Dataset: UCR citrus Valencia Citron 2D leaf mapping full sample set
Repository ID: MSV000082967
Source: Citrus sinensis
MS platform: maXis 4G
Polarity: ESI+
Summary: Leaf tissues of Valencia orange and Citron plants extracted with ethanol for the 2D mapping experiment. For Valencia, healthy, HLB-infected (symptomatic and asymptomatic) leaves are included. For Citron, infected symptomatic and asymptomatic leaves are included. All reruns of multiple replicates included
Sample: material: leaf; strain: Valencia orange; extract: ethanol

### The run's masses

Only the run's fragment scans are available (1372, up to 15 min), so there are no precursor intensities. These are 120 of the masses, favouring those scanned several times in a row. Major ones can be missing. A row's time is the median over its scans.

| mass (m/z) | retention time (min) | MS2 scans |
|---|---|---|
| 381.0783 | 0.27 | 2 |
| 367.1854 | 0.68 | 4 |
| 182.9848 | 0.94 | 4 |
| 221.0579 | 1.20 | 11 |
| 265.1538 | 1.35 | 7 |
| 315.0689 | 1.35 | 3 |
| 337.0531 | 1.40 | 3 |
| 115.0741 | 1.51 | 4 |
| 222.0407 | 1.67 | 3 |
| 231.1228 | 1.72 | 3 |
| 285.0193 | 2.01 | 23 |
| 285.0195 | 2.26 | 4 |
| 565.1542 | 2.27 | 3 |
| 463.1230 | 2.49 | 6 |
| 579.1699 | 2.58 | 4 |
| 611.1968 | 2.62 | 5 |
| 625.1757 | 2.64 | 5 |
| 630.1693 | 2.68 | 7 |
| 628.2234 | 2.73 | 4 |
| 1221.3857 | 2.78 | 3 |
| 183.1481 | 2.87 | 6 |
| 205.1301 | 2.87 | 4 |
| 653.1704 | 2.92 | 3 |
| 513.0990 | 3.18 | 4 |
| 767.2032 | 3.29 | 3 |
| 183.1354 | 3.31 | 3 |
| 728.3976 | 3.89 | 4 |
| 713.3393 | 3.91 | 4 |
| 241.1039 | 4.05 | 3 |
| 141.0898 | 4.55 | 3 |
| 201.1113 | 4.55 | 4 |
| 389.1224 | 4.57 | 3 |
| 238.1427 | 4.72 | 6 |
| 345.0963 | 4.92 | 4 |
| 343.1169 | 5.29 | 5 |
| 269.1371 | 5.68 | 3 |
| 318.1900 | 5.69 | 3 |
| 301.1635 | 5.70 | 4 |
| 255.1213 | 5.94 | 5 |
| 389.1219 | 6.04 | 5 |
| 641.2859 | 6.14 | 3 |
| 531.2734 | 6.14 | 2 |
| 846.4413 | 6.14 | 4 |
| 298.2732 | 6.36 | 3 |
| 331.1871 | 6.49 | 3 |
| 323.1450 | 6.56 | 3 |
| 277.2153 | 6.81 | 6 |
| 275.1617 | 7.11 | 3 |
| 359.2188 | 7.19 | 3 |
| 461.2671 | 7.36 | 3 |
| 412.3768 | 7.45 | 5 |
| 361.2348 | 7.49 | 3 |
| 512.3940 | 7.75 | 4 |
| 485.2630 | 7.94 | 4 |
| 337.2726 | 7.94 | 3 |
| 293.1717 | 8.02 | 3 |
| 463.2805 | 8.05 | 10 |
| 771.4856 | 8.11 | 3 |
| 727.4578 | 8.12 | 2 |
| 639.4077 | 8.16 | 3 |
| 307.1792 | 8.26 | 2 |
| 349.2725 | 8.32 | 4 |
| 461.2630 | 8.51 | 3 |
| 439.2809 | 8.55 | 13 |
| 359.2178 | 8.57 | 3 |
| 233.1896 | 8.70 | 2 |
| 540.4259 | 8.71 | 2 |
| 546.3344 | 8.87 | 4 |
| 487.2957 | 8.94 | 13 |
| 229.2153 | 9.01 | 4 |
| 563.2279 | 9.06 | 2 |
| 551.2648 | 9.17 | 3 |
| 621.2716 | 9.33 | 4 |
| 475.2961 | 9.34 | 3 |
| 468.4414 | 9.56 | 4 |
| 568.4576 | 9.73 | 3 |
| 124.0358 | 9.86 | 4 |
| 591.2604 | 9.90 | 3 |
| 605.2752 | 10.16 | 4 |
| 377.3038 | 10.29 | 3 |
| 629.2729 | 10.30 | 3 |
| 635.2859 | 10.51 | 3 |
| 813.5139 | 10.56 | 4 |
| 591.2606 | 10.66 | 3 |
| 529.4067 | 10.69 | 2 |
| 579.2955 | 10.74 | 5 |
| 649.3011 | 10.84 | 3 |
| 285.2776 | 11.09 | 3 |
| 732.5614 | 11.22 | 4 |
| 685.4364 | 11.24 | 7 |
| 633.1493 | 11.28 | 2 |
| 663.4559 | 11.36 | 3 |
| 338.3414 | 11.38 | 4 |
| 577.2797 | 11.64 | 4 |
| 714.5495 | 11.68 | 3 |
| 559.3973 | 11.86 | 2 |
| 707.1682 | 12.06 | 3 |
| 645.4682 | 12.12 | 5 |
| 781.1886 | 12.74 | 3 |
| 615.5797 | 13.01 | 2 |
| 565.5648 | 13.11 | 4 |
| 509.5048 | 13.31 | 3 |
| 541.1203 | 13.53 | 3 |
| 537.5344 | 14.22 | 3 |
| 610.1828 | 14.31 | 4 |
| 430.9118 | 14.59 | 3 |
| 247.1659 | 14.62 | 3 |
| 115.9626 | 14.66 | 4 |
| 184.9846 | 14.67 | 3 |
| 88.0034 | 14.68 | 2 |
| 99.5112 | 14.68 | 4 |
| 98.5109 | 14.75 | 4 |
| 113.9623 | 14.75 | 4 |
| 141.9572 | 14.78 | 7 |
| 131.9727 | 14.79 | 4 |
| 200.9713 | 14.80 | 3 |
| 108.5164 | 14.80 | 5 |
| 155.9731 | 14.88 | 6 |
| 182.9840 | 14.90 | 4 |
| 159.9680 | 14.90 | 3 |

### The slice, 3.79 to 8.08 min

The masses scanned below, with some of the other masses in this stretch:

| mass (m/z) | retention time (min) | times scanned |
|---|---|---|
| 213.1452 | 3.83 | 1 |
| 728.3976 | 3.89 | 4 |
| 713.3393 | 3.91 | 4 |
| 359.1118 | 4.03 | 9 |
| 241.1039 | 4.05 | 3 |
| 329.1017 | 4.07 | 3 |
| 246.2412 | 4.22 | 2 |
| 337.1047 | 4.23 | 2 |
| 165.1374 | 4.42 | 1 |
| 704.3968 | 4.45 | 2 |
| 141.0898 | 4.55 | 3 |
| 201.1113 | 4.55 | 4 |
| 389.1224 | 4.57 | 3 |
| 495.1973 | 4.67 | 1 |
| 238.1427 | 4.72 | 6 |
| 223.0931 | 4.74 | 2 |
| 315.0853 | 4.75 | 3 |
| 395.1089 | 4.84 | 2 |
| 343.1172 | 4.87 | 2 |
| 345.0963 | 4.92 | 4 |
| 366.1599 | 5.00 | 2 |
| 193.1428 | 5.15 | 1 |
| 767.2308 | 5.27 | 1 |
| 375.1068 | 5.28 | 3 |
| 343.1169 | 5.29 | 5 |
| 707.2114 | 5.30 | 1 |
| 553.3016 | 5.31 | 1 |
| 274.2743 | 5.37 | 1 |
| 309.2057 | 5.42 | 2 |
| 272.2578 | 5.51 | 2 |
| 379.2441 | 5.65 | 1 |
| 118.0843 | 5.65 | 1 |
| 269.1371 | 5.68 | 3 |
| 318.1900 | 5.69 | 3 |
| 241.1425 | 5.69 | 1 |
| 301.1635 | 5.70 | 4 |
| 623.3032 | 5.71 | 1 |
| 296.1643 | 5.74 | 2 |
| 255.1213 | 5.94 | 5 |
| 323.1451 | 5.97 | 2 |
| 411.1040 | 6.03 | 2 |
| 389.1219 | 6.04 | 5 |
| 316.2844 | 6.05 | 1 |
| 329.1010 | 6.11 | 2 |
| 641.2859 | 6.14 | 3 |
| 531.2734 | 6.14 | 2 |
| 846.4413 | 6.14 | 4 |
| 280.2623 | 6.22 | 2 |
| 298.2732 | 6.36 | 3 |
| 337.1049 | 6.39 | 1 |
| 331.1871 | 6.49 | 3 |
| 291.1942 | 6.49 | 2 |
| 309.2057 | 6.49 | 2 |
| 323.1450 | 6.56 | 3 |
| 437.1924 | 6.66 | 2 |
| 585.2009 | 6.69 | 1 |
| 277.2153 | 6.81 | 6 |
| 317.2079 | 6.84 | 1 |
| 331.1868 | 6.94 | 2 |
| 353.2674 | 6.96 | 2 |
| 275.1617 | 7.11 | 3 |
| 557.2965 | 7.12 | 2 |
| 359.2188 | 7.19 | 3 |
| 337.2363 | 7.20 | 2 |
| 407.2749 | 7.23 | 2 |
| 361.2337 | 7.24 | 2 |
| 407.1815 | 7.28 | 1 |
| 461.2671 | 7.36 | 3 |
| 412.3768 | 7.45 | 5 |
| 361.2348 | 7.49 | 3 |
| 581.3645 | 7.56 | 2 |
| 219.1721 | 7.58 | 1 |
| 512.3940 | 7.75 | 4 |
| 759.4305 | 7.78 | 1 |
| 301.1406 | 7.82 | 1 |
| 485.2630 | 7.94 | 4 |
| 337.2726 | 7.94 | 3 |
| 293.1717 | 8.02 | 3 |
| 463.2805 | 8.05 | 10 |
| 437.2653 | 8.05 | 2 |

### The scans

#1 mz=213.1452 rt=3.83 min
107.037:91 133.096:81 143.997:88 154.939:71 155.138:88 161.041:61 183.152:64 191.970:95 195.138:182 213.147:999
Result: The ion is C10H22NaO3+. Another ion of the same compound would help confirm this.

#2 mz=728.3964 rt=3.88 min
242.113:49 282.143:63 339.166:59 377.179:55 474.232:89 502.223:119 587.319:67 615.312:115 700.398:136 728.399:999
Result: Ion formula probably C36H54N7O9+.
Annotated peaks: m/z 502.223 C19H32N7O9+; m/z 700.398 C35H54N7O8+ loss of CO; m/z 728.399 precursor
Candidates for C36H53N7O9 [M+H]+, with the chance of each: CC(C)CC1NC(=O)C(Cc2ccc(O)cc2)NC(=O)CNC(=O)C(CO)NC(=O)C2CCCN2C(=O)C2CCCN2C(=O)C(CC(C)C)NC1=O (15%); something else (85%)

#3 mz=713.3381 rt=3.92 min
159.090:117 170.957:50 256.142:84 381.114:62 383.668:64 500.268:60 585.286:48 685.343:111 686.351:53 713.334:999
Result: Ion formula probably C37H45N8O7+. This scan alone may not settle the call.
Annotated peaks: m/z 159.090 C10H11N2+; m/z 685.343 C36H45N8O6+ loss of CO; m/z 713.334 precursor

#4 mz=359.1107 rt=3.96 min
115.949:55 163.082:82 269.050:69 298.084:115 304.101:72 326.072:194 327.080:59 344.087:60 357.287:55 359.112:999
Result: The ion is C19H19O7+. This scan alone may not settle the call.

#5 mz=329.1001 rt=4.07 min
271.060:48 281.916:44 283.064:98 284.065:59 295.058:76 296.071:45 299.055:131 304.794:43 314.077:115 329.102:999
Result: Ion formula probably C18H17O6+.

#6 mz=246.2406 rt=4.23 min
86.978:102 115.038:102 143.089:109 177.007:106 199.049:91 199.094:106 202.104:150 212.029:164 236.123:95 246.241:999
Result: Ion formula probably C14H32NO2+. This scan alone may not settle the call.

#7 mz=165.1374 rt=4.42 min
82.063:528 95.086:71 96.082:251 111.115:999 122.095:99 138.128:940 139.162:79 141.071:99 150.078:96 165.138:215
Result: Ion formula probably C10H17N2+. This scan alone may not settle the call. Much of the strong signal is not assigned to this ion.

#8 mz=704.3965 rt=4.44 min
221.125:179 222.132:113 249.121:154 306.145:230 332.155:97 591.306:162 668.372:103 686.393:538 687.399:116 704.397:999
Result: C34H54N7O9+; most likely C34H53N7O9 as [M+H]+. No structure assigned. This scan alone may not settle the call.
Annotated peaks: m/z 332.155 C12H22N5O6+; m/z 668.372 C34H50N7O7+ loss of 2 H2O; m/z 704.397 precursor

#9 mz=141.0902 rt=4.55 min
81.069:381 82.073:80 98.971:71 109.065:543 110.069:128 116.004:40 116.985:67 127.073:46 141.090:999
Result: C8H13O2+; most likely C8H12O2 as [M+H]+. No structure assigned. This scan alone may not settle the call.
Annotated peaks: m/z 81.069 C6H9+ loss of C2H4O2; m/z 109.065 C7H9O+ loss of CH4O; m/z 141.090 precursor
Candidates for C8H12O2 [M+H]+, with the chance of each: 2-methoxybicyclo[3.2.0]heptan-3-one, COC1C(=O)CC2CCC21 (11%); methyl (2E)-4-methylhexa-2,5-dienoate, C=CC(C)C=CC(=O)OC (5%); 3-methoxyhepta-4,6-dienal, C=CC=CC(CC=O)OC (4%); something else (80%)

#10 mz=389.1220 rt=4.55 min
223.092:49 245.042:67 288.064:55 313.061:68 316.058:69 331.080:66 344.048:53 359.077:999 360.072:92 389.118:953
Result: No confident match or formula.

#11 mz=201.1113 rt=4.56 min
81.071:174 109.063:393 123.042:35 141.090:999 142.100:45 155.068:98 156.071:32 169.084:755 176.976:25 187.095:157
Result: C10H17O4+; most likely C10H16O4 as [M+H]+. No structure assigned.
Annotated peaks: m/z 81.071 C6H9+ loss of C4H8O4; m/z 109.063 C7H9O+ loss of C3H8O3; m/z 141.090 C8H13O2+ loss of C2H4O2; m/z 155.068 C8H11O3+ loss of C2H6O; m/z 187.095 C9H15O4+ loss of CH2
Candidates for C10H16O4 [M+H]+, with the chance of each: dimethyl cyclohexanedicarboxylate, COC(=O)C1CCC(C(=O)OC)CC1 (21%); dimethyl cyclohexane-1,1-dicarboxylate, COC(=O)C1(C(=O)OC)CCCCC1 (8%); dimethyl (1R,2R)-cyclohexane-1,2-dicarboxylate, COC(=O)C1CCCCC1C(=O)OC (4%); dimethyl 3-methylcyclopentane-1,1-dicarboxylate, COC(=O)C1(C(=O)OC)CCC(C)C1 (4%); something else (63%)

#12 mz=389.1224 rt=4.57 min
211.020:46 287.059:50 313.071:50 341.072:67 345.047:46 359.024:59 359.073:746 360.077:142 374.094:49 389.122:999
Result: C20H21O8+; most likely C20H20O8 as [M+H]+. No structure assigned.
Annotated peaks: m/z 313.071 C17H13O6+ loss of C3H8O2; m/z 359.073 C18H15O8+ loss of C2H6; m/z 389.122 precursor

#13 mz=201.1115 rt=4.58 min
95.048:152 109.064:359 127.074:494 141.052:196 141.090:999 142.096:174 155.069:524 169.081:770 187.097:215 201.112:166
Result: C10H17O4+; most likely C10H16O4 as [M+H]+. No structure assigned. This scan alone may not settle the call.
Annotated peaks: m/z 95.048 C6H7O+ loss of C4H10O3; m/z 109.064 C7H9O+ loss of C3H8O3; m/z 127.074 C7H11O2+ loss of C3H6O2; m/z 141.090 C8H13O2+ loss of C2H4O2; m/z 155.069 C8H11O3+ loss of C2H6O; m/z 187.097 C9H15O4+ loss of CH2; m/z 201.112 precursor
Candidates for C10H16O4 [M+H]+, with the chance of each: dimethyl cyclohexanedicarboxylate, COC(=O)C1CCC(C(=O)OC)CC1 (19%); dimethyl cyclohexane-1,1-dicarboxylate, COC(=O)C1(C(=O)OC)CCCCC1 (7%); dimethyl (1R,2R)-cyclohexane-1,2-dicarboxylate, COC(=O)C1CCCCC1C(=O)OC (3%); dimethyl 3-methylcyclopentane-1,1-dicarboxylate, COC(=O)C1(C(=O)OC)CCC(C)C1 (3%); something else (68%)

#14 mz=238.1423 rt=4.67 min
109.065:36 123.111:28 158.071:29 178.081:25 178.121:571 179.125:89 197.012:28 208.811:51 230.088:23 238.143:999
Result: C13H20NO3+; most likely C13H19NO3 as [M+H]+. No structure assigned. This scan alone may not settle the call.
Annotated peaks: m/z 109.065 C7H9O+ loss of C6H11NO2; m/z 178.121 C11H16NO+ loss of C2H4O2; m/z 238.143 precursor

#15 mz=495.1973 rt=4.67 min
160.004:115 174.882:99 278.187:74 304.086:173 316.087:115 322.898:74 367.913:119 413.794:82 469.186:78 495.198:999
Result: Ion formula probably C26H32NaO8+. Another ion of the same compound would help confirm this.

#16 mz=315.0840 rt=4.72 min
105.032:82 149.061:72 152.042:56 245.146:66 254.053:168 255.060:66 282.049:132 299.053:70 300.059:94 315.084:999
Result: Ion formula probably C17H15O6+. This scan alone may not settle the call.

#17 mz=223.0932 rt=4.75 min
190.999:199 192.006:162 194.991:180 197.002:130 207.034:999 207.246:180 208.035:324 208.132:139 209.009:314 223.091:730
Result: Reads as siloxane background ion. This scan alone may not settle the call.

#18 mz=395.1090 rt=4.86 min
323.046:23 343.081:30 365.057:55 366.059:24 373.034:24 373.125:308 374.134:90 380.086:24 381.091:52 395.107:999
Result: Ion formula probably C20H20NaO7+.

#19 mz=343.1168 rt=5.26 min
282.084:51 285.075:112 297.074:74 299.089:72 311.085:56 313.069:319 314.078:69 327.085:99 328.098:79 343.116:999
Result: [M+H]+ of C19H18O6. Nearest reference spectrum Scutellarein tetramethyl ether, COc1ccc(-c2cc(=O)c3c(OC)c(OC)c(OC)cc3o2)cc1; the fit is partial, so an isomer is as likely.
Annotated peaks: m/z 285.075 C16H13O5+ loss of C3H6O; m/z 297.074 C17H13O5+ loss of C2H6O; m/z 299.089 C17H15O5+ loss of C2H4O; m/z 313.069 C17H13O6+ loss of C2H6; m/z 327.085 C18H15O6+ loss of CH4; m/z 343.116 precursor

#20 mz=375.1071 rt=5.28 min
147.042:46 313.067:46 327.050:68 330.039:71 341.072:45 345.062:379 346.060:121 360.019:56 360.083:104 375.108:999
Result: C19H19O8+; most likely C19H18O8 as [M+H]+. No structure assigned.
Annotated peaks: m/z 327.050 C17H11O7+; m/z 345.062 C17H13O8+ loss of C2H6; m/z 375.108 precursor

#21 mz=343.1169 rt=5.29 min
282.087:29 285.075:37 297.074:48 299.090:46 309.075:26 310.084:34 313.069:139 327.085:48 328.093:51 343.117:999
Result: Neutral formula C19H18O6 ([M+H]+); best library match Scutellarein tetramethyl ether, SMILES COc1ccc(-c2cc(=O)c3c(OC)c(OC)c(OC)cc3o2)cc1. Stereochemistry is not determined.
Annotated peaks: m/z 285.075 C16H13O5+ loss of C3H6O; m/z 297.074 C17H13O5+ loss of C2H6O; m/z 299.090 C17H15O5+ loss of C2H4O; m/z 309.075 C18H13O5+; m/z 313.069 C17H13O6+ loss of C2H6; m/z 327.085 C18H15O6+ loss of CH4; m/z 343.117 precursor

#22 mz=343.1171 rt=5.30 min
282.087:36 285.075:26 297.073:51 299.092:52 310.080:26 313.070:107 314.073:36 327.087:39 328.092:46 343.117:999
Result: Formula C19H18O6, ion [M+H]+. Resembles Scutellarein tetramethyl ether (COc1ccc(-c2cc(=O)c3c(OC)c(OC)c(OC)cc3o2)cc1) but not peak for peak; possibly an isomer. The isomer 7,3',4',5'-tetramethoxyflavone (COc1ccc2c(=O)cc(-c3cc(OC)c(OC)c(OC)c3)oc2c1) fits about as well.
Annotated peaks: m/z 285.075 C16H13O5+ loss of C3H6O; m/z 297.073 C17H13O5+ loss of C2H6O; m/z 299.092 C17H15O5+ loss of C2H4O; m/z 313.070 C17H13O6+ loss of C2H6; m/z 327.087 C18H15O6+ loss of CH4; m/z 343.117 precursor

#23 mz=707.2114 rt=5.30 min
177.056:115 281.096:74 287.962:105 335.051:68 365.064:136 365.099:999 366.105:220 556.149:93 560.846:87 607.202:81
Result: Comes out with scan 21, and the two masses fit one molecule, C19H18O6, as [M+H]+ there and [2M+Na]+ here. Scutellarein tetramethyl ether, COc1ccc(-c2cc(=O)c3c(OC)c(OC)c(OC)cc3o2)cc1 or a close isomer (C19H18O6, [2M+Na]+). Likely class: Flavonoids. Another ion of the same compound would help confirm this.
Annotated peaks: m/z 281.096 C21H13O+

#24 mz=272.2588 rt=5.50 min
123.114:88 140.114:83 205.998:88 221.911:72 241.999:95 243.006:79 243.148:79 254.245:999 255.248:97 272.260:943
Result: The ion is C16H34NO2+.
Annotated peaks: m/z 254.245 C16H32NO+ loss of H2O; m/z 272.260 precursor

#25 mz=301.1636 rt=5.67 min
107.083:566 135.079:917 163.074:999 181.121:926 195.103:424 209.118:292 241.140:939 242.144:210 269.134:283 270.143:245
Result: The ion is C15H25O6+. Another ion of the same compound would help confirm this.
Annotated peaks: m/z 135.079 C9H11O+ loss of C6H14O5; m/z 163.074 C10H11O2+; m/z 181.121 C11H17O2+ loss of C4H8O4; m/z 209.118 C12H17O3+ loss of C3H8O3

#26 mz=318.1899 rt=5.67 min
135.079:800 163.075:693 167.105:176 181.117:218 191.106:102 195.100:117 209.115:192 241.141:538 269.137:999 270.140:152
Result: C15H28NO6+; most likely C15H24O6 as [M+NH4]+. No structure assigned.
Annotated peaks: m/z 135.079 C9H11O+; m/z 163.075 C10H11O2+; m/z 191.106 C12H15O2+; m/z 241.141 C13H21O4+ loss of C2H7NO2; m/z 269.137 C14H21O5+

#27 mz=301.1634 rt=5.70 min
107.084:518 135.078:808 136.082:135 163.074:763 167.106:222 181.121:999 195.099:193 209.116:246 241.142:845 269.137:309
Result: Elutes with scan 26, and together they fit one molecule, C15H24O6, as [M+NH4]+ there and [M+H]+ here. The ion is then C15H25O6+.
Annotated peaks: m/z 163.074 C10H11O2+; m/z 167.106 C10H15O2+ loss of C5H10O4; m/z 181.121 C11H17O2+ loss of C4H8O4; m/z 209.116 C12H17O3+ loss of C3H8O3; m/z 241.142 C13H21O4+ loss of C2H4O2; m/z 269.137 C14H21O5+ loss of CH4O

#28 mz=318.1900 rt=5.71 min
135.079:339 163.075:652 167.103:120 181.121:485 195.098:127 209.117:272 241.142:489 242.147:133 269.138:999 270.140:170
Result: C15H28NO6+; most likely C15H24O6 as [M+NH4]+. No structure assigned.
Annotated peaks: m/z 135.079 C9H11O+; m/z 163.075 C10H11O2+; m/z 181.121 C11H17O2+ loss of C4H11NO4; m/z 209.117 C12H17O3+; m/z 241.142 C13H21O4+ loss of C2H7NO2; m/z 269.138 C14H21O5+

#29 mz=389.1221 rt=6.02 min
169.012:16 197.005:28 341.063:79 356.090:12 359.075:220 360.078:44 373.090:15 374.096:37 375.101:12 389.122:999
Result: Putatively 5-Demethylnobiletin (C20H20O8, [M+H]+): COc1ccc(-c2cc(=O)c3c(O)c(OC)c(OC)c(OC)c3o2)cc1OC.
Annotated peaks: m/z 169.012 C7H5O5+; m/z 341.063 C18H13O7+; m/z 359.075 C18H15O8+ loss of C2H6; m/z 373.090 C19H17O8+ loss of CH4; m/z 389.122 precursor

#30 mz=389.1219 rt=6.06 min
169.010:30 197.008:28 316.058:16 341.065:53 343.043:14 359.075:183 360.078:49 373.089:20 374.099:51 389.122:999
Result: Tentative: 5-Demethylnobiletin (C20H20O8, [M+H]+), COc1ccc(-c2cc(=O)c3c(O)c(OC)c(OC)c(OC)c3o2)cc1OC, or a close isomer.
Annotated peaks: m/z 197.008 C8H5O6+ loss of C12H16O2; m/z 341.065 C18H13O7+; m/z 359.075 C18H15O8+ loss of C2H6; m/z 373.089 C19H17O8+ loss of CH4; m/z 389.122 precursor

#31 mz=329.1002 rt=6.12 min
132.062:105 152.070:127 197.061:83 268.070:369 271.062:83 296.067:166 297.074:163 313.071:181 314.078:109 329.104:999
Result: C18H17O6+; most likely C18H16O6 as [M+H]+. No structure assigned.
Annotated peaks: m/z 197.061 C13H9O2+ loss of C5H8O4; m/z 297.074 C17H13O5+ loss of CH4O; m/z 313.071 C17H13O6+ loss of CH4; m/z 329.104 precursor
Candidates for C18H16O6 [M+H]+, with the chance of each: COc1ccc2c(=O)c(O)c(-c3ccc(OC)c(OC)c3)oc2c1 (6%); COc1c(-c2ccc(O)c(C)c2)oc2cc(CO)cc(O)c2c1=O (5%); 2-(2,3-dimethoxyphenyl)-3-hydroxy-5-methoxychromen-4-one, COc1cccc(-c2oc3cccc(OC)c3c(=O)c2O)c1OC (5%); something else (84%)

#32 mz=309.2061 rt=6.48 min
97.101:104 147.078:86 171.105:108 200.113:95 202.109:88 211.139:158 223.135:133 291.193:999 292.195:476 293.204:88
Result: The ion is C18H29O4+.
Annotated peaks: m/z 97.101 C7H13+; m/z 291.193 C18H27O3+ loss of H2O

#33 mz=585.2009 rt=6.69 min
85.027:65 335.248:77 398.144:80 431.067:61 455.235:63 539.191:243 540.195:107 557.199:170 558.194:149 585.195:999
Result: Precursor loses CH2O2 to 539.191.

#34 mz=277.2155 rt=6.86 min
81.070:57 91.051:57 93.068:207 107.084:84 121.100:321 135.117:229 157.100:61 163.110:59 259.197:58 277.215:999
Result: The ion is C18H29O2+.
Annotated peaks: m/z 81.070 C6H9+ loss of C12H20O2; m/z 93.068 C7H9+ loss of C11H20O2; m/z 107.084 C8H11+ loss of C10H18O2; m/z 121.100 C9H13+ loss of C9H16O2; m/z 135.117 C10H15+ loss of C8H14O2; m/z 163.110 C11H15O+ loss of C7H14O; m/z 277.215 precursor

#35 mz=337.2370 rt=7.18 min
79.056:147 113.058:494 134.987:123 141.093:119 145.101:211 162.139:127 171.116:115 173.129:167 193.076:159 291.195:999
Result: The ion is C20H33O4+.
Annotated peaks: m/z 113.058 C6H9O2+; m/z 145.101 C11H13+ loss of C9H20O4; m/z 171.116 C13H15+; m/z 291.195 C18H27O3+ loss of C2H6O

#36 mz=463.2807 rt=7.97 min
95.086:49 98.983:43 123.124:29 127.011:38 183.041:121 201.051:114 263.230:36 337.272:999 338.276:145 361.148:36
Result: C23H44O7P+; most likely C23H43O7P as [M+H]+. No structure assigned.
Annotated peaks: m/z 95.086 C7H11+; m/z 98.983 H4O4P+; m/z 183.041 C5H12O5P+; m/z 201.051 C5H14O6P+; m/z 337.272 C21H37O3+ loss of C2H7O4P
Candidates for C23H43O7P [M+H]+, with the chance of each: CCCCCC=CCC=CCCCCCCCC(=O)OCC(O)COP(=O)(O)OCC (50%); CCCCCC=CCC=CCCCCCCCC(=O)OCC(O)COP(=O)(OC)OC (in silico) (4%); CCCCCC=CCC=CCCCCCCCC(=O)OC(CO)COP(=O)(O)OCC (in silico) (3%); something else (43%)

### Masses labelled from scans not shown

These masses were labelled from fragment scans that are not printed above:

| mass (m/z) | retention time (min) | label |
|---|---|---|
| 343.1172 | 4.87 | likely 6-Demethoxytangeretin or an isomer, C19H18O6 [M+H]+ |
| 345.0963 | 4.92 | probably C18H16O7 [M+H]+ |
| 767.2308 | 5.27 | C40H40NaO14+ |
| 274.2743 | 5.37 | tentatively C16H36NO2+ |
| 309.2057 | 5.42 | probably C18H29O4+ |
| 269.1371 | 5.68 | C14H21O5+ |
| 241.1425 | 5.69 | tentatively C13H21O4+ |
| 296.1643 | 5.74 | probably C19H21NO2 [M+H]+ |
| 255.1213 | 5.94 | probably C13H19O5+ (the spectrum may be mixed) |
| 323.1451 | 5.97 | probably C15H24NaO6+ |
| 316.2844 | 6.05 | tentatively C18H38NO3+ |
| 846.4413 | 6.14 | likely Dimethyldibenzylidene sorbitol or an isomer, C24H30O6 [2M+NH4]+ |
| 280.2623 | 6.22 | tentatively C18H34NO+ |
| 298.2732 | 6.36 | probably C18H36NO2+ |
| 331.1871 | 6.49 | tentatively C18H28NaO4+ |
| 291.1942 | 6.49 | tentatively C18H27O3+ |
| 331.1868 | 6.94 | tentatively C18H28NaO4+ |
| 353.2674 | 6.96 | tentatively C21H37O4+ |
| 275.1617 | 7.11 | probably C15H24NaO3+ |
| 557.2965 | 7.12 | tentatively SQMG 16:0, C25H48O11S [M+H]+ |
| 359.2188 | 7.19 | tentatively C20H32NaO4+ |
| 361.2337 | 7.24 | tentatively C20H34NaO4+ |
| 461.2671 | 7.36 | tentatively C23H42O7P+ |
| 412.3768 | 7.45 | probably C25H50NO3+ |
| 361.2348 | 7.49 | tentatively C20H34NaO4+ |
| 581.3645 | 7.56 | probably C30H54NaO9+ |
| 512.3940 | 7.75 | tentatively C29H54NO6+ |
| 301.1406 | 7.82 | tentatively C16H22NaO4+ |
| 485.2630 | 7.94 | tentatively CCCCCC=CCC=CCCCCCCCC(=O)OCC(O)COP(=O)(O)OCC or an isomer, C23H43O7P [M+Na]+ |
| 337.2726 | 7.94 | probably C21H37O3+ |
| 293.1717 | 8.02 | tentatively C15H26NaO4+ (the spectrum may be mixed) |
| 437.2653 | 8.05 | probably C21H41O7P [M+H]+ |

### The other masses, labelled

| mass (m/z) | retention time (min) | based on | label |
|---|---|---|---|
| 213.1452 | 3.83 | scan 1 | probably C10H22NaO3+ |
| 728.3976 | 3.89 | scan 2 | tentatively C36H54N7O9+ |
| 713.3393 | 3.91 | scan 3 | tentatively C37H45N8O7+ |
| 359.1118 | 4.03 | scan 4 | probably C19H19O7+ |
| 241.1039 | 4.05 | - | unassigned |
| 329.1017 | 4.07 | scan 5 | tentatively C18H17O6+ |
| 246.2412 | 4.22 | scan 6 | tentatively C14H32NO2+ |
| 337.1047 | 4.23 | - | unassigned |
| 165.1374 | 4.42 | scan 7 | tentatively C10H17N2+ (the spectrum may be mixed) |
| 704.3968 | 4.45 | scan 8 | probably C34H53N7O9 [M+H]+ |
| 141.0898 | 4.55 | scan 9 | probably C8H12O2 [M+H]+ |
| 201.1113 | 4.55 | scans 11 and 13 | probably C10H16O4 [M+H]+ |
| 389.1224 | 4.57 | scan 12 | probably C20H20O8 [M+H]+ |
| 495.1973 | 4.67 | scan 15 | tentatively C26H32NaO8+ |
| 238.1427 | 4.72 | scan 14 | probably C13H19NO3 [M+H]+ |
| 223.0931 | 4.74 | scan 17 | probably a siloxane background ion |
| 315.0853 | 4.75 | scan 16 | tentatively C17H15O6+ |
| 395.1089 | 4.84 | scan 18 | tentatively C20H20NaO7+ |
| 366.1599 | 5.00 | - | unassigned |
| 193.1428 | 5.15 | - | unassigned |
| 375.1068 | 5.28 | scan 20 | probably C19H18O8 [M+H]+ |
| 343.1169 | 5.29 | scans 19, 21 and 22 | putatively Scutellarein tetramethyl ether, C19H18O6 [M+H]+ |
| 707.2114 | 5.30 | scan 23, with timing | probably [2M+Na]+ of the molecule that gives 343.1169 (putatively Scutellarein tetramethyl ether) |
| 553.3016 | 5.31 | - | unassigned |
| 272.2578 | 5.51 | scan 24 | C16H34NO2+ |
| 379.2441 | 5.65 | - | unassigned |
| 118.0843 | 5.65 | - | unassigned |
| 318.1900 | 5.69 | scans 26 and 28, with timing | probably [M+NH4]+ of the molecule that gives 301.1635 (C15H24O6) |
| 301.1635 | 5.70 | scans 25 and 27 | probably C15H24O6 [M+H]+ |
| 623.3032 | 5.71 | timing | probably [2M+Na]+ of the molecule that gives 301.1635 (C15H24O6) |
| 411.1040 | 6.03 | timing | probably [M+Na]+ of the molecule that gives 389.1219 (putatively 5-Demethylnobiletin) |
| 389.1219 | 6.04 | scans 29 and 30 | putatively 5-Demethylnobiletin, C20H20O8 [M+H]+ |
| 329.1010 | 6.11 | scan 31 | probably C18H16O6 [M+H]+ |
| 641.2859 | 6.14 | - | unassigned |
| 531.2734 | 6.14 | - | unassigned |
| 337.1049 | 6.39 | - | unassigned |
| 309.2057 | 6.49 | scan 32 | C18H29O4+ |
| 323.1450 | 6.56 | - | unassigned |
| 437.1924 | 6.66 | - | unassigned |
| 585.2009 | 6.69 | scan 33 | unassigned |
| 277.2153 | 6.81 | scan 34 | C18H29O2+ |
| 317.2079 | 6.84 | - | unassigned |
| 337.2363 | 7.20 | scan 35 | C20H33O4+ |
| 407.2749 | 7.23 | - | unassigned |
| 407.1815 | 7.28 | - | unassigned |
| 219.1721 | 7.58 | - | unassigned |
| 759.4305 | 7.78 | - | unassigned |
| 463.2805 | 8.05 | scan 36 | probably C23H43O7P [M+H]+ |

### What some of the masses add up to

- At 5.29 min, 2 masses probably come from one molecule, putatively Scutellarein tetramethyl ether (C19H18O6): 343.1169 [M+H]+ and 707.2114 [2M+Na]+.
- At 5.70 min, 3 masses probably come from one molecule, C15H24O6: 301.1635 [M+H]+, 318.1900 [M+NH4]+ and 623.3032 [2M+Na]+.
- At 6.04 min, 2 masses probably come from one molecule, putatively 5-Demethylnobiletin (C20H20O8): 389.1219 [M+H]+ and 411.1040 [M+Na]+.